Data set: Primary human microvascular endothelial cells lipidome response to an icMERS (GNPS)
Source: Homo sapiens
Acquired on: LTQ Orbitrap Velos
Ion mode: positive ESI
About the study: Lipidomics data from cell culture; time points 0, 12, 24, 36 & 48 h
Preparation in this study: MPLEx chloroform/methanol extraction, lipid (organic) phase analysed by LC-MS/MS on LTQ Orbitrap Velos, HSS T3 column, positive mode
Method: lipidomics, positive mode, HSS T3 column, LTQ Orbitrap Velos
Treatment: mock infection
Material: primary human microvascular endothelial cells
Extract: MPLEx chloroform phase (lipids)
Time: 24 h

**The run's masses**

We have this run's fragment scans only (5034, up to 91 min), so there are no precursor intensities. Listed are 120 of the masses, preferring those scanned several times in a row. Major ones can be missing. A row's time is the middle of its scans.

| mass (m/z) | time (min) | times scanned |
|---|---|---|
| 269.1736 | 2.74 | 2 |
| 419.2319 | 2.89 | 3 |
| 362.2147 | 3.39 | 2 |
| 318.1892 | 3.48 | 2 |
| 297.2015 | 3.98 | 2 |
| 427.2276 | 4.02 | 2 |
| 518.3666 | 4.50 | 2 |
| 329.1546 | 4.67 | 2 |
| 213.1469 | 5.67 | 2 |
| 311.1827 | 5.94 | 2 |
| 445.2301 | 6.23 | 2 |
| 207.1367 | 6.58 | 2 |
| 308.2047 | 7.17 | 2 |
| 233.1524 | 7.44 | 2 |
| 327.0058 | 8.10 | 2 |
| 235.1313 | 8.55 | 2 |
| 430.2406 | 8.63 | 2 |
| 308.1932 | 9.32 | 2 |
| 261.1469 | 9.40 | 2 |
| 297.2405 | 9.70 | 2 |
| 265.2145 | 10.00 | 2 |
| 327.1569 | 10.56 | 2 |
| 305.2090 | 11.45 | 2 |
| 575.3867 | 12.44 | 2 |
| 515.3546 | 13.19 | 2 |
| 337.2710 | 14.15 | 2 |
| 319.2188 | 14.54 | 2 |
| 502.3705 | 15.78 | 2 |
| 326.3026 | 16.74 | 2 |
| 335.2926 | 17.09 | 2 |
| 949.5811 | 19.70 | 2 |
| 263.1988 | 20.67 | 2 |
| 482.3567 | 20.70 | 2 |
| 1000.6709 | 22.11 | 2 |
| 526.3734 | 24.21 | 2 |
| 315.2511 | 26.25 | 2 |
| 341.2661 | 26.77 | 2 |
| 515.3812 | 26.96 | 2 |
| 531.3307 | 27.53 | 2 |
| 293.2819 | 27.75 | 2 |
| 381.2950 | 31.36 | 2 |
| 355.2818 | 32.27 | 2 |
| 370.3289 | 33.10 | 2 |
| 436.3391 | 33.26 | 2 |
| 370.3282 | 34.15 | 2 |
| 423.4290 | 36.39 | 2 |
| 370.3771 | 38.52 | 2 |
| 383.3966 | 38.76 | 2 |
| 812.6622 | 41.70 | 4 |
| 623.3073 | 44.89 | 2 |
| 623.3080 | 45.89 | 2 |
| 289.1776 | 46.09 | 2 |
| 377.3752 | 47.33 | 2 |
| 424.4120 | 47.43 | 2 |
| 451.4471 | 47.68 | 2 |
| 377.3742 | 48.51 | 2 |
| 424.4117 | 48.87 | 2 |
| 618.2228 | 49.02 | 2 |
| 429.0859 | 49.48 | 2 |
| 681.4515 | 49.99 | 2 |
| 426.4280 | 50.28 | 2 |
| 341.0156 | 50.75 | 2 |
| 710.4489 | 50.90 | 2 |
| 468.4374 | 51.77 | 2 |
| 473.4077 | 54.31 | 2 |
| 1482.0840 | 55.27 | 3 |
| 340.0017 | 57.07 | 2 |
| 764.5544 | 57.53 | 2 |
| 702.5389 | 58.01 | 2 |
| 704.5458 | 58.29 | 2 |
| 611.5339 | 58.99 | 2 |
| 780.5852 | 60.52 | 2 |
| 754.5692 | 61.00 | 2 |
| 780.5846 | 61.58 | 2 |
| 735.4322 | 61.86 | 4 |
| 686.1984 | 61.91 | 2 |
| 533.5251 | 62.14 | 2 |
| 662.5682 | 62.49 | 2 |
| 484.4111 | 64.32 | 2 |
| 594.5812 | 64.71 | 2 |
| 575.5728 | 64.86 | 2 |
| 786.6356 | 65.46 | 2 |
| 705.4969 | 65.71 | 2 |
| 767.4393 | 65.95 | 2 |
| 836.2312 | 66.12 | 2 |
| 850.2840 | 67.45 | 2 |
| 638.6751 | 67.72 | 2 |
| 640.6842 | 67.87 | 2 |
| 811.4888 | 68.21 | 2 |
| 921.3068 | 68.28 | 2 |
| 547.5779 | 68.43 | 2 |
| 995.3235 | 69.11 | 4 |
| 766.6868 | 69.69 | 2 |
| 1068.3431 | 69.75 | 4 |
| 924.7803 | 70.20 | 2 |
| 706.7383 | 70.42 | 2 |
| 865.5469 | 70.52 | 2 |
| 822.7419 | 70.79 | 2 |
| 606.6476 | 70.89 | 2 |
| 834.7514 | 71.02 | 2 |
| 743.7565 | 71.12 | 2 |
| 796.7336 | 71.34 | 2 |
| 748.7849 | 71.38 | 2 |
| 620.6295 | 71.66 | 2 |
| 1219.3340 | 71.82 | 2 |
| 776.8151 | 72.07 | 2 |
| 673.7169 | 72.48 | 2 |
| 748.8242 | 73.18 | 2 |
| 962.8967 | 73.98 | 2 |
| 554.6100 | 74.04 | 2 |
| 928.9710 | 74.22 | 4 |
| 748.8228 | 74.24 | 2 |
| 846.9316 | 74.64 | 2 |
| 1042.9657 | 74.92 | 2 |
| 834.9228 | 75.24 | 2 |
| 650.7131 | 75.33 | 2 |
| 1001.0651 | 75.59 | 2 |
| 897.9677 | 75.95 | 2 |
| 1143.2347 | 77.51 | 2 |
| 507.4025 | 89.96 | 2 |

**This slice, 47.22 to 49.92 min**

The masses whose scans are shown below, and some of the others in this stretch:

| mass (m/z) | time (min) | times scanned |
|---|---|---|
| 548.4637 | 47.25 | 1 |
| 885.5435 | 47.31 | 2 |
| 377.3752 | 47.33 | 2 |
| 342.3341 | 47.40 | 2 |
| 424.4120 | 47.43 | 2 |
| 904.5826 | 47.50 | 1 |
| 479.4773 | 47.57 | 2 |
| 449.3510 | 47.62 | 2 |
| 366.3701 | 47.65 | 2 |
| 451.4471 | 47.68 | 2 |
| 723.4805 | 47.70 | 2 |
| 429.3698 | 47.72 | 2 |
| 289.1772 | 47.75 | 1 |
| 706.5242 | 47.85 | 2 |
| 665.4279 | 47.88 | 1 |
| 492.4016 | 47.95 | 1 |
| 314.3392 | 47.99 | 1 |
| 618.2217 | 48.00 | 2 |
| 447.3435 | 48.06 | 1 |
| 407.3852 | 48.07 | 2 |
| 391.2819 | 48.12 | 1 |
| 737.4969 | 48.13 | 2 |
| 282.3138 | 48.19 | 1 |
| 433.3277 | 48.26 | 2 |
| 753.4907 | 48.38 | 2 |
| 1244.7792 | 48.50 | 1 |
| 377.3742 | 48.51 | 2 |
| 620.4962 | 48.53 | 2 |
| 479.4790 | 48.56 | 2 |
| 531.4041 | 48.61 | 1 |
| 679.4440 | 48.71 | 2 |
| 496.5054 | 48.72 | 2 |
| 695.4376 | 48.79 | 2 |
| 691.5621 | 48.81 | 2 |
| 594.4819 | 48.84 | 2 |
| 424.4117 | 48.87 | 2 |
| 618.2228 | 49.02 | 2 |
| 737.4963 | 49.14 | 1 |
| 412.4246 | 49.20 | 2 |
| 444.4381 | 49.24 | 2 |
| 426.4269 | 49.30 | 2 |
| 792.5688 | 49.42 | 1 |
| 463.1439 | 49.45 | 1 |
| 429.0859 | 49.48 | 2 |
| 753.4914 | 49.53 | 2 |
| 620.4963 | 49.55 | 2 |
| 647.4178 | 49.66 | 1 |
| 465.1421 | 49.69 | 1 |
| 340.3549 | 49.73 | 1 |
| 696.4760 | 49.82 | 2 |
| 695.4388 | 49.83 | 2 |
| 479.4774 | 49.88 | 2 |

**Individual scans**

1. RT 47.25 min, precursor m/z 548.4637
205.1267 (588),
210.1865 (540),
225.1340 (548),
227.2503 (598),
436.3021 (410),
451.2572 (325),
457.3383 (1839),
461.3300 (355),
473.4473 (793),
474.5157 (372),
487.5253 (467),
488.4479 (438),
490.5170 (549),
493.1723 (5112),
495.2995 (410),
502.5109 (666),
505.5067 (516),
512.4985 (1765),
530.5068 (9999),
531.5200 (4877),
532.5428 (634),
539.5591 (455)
Tentative composition C34H62NO4+. This scan alone may not settle the call. Much of the strong signal is not assigned to this ion.

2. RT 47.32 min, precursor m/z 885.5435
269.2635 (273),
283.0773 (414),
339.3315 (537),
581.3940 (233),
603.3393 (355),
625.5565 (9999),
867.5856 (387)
Composition C47H82O13P+; not identified further. This scan alone may not settle the call.

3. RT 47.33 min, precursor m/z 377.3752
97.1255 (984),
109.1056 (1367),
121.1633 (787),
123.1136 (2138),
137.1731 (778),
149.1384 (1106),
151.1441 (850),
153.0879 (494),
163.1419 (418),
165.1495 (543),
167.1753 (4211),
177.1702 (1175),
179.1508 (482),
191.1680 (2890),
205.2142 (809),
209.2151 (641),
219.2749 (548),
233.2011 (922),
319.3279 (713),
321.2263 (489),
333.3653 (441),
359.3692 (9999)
Tentative composition C26H49O+. This scan alone may not settle the call.

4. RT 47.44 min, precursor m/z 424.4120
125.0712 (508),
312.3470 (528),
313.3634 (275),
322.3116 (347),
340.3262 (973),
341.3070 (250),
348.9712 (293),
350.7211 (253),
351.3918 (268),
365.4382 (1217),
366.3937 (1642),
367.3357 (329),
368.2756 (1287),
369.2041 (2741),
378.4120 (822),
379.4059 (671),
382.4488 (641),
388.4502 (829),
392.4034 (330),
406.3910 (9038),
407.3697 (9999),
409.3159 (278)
Tentative composition C27H54NO2+. This scan alone may not settle the call. Much of the strong signal is not assigned to this ion.

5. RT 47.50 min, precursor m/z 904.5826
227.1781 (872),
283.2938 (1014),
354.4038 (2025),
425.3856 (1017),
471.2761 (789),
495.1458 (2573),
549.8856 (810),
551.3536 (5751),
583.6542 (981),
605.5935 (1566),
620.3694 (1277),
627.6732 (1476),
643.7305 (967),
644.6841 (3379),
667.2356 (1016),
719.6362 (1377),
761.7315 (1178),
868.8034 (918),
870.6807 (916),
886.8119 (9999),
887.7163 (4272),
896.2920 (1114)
Tentative composition C47H87NO13P+. Another ion of the same compound would help confirm this. Much of the strong signal is not assigned to this ion.

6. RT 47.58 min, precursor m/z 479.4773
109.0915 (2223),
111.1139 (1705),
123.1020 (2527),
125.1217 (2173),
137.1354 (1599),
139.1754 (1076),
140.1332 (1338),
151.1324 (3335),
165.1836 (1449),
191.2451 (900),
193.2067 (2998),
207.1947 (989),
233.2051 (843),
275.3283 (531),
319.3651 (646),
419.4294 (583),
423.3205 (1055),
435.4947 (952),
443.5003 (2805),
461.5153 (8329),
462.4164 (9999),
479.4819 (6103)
Tentative composition C32H63O2+. This scan alone may not settle the call. Much of the strong signal is not assigned to this ion.

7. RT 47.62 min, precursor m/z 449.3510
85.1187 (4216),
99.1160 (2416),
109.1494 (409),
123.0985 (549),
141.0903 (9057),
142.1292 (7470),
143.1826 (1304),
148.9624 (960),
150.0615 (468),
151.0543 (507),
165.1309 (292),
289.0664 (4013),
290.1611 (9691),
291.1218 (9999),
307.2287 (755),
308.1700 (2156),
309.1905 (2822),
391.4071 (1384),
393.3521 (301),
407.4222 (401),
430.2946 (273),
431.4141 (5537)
Fragments with one fitting formula: 141.0903 C8H13O2+, 99.1160 C7H15+. No formula scored well. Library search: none.

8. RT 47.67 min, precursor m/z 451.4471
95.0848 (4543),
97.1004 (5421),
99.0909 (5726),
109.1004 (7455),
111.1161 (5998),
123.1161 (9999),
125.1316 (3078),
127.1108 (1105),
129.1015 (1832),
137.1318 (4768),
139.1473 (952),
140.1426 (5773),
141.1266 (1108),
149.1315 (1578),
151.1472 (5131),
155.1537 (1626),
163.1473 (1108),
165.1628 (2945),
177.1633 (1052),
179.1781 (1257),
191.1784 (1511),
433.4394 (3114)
Fragments with one fitting formula: 165.1628 C12H21+, 163.1473 C12H19+, 155.1537 C9H19N2+, 151.1472 C11H19+, 149.1315 C11H17+, 141.1266 C9H17O+, 140.1426 C9H18N+, 139.1473 C10H19+, 137.1318 C10H17+, 129.1015 C6H13N2O+, 127.1108 C8H15O+, 125.1316 C9H17+, 123.1161 C9H15+, 111.1161 C8H15+, 109.1004 C8H13+, 99.0909 C5H11N2+, 97.1004 C7H13+, 95.0848 C7H11+. No formula scored well. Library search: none.

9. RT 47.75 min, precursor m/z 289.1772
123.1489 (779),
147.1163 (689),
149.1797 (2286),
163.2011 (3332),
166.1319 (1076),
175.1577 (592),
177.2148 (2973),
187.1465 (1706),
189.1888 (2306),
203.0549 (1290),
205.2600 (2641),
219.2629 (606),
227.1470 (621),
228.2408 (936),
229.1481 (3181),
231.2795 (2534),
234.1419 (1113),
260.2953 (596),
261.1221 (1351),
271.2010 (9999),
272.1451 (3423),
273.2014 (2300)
Tentative composition C18H25O3+. This scan alone may not settle the call. Much of the strong signal is not assigned to this ion.

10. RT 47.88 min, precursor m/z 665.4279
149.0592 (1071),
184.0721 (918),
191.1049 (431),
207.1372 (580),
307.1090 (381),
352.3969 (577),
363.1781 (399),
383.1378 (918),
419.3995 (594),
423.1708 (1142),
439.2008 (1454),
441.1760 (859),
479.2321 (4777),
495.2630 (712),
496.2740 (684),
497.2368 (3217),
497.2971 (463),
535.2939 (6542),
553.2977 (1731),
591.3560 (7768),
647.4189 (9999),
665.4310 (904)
Losses from the precursor: H2O to 647.4189. Formula candidates: C31H61N4O11+ 0.17. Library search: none.

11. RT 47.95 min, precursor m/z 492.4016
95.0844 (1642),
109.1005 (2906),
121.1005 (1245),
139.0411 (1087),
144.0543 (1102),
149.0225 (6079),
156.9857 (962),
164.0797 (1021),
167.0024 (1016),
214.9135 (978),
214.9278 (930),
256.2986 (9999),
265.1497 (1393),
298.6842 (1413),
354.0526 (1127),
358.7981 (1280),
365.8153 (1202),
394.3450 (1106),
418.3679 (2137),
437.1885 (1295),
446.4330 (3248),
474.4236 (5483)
Fragments with one fitting formula: 144.0543 C8H6N3+, 121.1005 C9H13+, 109.1005 C8H13+, 95.0844 C7H11+. No formula scored well. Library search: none.

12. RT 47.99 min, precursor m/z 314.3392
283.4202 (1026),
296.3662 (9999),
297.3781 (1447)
Tentative composition C20H44NO+. This scan alone may not settle the call.

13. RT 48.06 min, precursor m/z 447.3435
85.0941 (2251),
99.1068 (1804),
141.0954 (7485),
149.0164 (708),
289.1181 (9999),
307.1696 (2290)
Ion C28H47O4+, likely [M+H]+ of C28H46O4; structure open. Much of the strong signal is not assigned to this ion.

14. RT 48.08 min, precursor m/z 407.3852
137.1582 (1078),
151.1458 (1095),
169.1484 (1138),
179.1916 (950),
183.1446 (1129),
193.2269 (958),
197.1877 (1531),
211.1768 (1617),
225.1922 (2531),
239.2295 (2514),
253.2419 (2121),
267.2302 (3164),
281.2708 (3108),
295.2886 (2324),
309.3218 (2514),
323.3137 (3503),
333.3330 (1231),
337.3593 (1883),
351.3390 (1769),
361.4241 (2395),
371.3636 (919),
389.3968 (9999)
Composition C27H51O2+; not identified further. This scan alone may not settle the call. Much of the strong signal is not assigned to this ion.

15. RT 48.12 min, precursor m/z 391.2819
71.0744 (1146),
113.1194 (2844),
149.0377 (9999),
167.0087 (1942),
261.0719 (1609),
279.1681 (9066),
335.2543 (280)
Reads as siloxane background ion.

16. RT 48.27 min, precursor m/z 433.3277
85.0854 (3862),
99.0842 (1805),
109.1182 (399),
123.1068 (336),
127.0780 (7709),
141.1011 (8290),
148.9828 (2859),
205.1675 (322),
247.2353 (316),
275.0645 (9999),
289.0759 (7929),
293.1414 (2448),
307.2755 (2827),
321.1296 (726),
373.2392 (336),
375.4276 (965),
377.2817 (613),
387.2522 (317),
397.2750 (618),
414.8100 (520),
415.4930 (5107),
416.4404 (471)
Composition C27H45O4+; not identified further. This scan alone may not settle the call. Much of the strong signal is not assigned to this ion.

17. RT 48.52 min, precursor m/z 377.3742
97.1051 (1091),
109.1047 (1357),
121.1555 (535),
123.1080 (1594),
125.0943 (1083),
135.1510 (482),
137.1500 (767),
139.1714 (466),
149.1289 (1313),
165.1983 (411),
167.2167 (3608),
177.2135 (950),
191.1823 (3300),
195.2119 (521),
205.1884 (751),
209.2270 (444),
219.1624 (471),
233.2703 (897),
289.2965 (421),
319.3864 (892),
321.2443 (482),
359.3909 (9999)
Tentative composition C26H49O+. This scan alone may not settle the call. Much of the strong signal is not assigned to this ion.

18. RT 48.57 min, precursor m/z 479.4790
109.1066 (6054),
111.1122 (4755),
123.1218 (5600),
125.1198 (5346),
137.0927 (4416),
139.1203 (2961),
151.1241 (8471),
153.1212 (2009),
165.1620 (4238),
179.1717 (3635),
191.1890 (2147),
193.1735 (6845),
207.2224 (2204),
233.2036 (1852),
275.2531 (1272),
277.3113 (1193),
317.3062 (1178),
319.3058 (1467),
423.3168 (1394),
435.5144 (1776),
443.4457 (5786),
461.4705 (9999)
Tentative composition C32H63O2+. Much of the strong signal is not assigned to this ion.

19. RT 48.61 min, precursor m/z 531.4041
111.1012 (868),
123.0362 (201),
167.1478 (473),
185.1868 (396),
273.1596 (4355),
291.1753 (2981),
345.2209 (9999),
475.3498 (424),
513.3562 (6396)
Tentative composition C30H59O5S+. This scan alone may not settle the call. Much of the strong signal is not assigned to this ion.

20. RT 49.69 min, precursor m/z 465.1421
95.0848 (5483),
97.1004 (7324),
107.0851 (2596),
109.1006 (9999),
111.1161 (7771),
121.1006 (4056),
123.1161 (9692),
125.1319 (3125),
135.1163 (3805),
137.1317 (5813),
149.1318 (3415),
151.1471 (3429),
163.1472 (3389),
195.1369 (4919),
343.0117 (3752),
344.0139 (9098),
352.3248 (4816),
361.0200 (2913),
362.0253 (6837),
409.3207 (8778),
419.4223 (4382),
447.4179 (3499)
Fragments with one fitting formula: 163.1472 C12H19+, 151.1471 C11H19+, 149.1318 C11H17+, 137.1317 C10H17+, 135.1163 C10H15+, 125.1319 C9H17+, 123.1161 C9H15+, 121.1006 C9H13+, 111.1161 C8H15+, 109.1006 C8H13+, 107.0851 C8H11+, 97.1004 C7H13+, 95.0848 C7H11+. No formula scored well. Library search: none.

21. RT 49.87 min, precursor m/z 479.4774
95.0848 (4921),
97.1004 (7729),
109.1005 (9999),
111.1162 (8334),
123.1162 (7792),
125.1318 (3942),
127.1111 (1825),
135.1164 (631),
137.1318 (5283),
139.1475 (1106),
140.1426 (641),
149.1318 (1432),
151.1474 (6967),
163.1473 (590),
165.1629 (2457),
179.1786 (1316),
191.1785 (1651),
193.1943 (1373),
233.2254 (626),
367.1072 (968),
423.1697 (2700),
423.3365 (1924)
Fragments with one fitting formula: 165.1629 C12H21+, 163.1473 C12H19+, 151.1474 C11H19+, 149.1318 C11H17+, 140.1426 C9H18N+, 139.1475 C10H19+, 137.1318 C10H17+, 135.1164 C10H15+, 127.1111 C8H15O+, 125.1318 C9H17+, 123.1162 C9H15+, 111.1162 C8H15+, 109.1005 C8H13+, 97.1004 C7H13+, 95.0848 C7H11+. Formula candidates: C32H63O2+ 0.46. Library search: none.

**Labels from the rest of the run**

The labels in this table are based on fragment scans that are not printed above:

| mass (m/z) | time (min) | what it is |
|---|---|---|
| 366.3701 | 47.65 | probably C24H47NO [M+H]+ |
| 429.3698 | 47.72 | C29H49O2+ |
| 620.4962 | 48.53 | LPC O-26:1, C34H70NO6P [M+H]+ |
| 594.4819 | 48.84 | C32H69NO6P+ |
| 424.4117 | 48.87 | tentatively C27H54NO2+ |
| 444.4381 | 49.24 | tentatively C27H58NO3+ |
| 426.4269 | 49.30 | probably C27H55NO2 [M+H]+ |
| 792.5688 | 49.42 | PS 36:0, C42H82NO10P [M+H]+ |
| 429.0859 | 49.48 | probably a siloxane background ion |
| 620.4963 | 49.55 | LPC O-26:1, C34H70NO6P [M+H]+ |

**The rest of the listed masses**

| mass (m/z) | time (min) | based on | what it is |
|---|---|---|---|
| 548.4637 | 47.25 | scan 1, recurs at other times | tentatively C34H62NO4+ (the spectrum may be mixed) (perhaps background, or a peak's tail) |
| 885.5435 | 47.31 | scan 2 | probably C47H82O13P+ |
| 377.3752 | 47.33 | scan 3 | tentatively C26H49O+ |
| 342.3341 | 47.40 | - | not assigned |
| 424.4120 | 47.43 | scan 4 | tentatively C27H54NO2+ (the spectrum may be mixed) |
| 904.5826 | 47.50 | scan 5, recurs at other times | tentatively C47H87NO13P+ (the spectrum may be mixed) (perhaps background, or a peak's tail) |
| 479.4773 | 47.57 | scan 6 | tentatively C32H63O2+ (the spectrum may be mixed) |
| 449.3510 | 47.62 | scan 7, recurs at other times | not assigned (perhaps background, or a peak's tail) |
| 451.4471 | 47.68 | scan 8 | not assigned |
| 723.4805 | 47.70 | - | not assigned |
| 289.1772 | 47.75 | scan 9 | tentatively C18H25O3+ (the spectrum may be mixed) |
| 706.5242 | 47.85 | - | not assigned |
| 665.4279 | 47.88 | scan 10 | not assigned |
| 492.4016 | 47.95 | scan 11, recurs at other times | not assigned (perhaps background, or a peak's tail) |
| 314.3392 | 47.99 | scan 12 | tentatively C20H44NO+ |
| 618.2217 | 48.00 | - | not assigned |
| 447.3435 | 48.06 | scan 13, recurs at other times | probably C28H46O4 [M+H]+ (the spectrum may be mixed) (perhaps background, or a peak's tail) |
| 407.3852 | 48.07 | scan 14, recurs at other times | probably C27H51O2+ (the spectrum may be mixed) (perhaps background, or a peak's tail) |
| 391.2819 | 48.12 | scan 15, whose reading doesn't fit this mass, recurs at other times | not assigned (perhaps background, or a peak's tail) |
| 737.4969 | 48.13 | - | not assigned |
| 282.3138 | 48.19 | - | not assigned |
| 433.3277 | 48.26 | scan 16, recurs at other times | probably C27H45O4+ (the spectrum may be mixed) (perhaps background, or a peak's tail) |
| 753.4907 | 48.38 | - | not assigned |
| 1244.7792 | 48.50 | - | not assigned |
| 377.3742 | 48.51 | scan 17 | tentatively C26H49O+ (the spectrum may be mixed) |
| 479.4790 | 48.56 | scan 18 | tentatively C32H63O2+ (the spectrum may be mixed) |
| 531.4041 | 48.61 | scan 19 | tentatively C30H59O5S+ (the spectrum may be mixed) |
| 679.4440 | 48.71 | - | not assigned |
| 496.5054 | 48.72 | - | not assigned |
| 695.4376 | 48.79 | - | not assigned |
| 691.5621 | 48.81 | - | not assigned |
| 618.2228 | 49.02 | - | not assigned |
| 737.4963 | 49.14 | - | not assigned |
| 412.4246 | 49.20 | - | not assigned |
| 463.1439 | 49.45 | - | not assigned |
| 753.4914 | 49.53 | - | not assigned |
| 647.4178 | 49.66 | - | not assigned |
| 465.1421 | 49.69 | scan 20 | not assigned |
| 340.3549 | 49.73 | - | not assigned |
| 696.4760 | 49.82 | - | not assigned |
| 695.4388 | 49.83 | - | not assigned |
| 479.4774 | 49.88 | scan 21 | not assigned |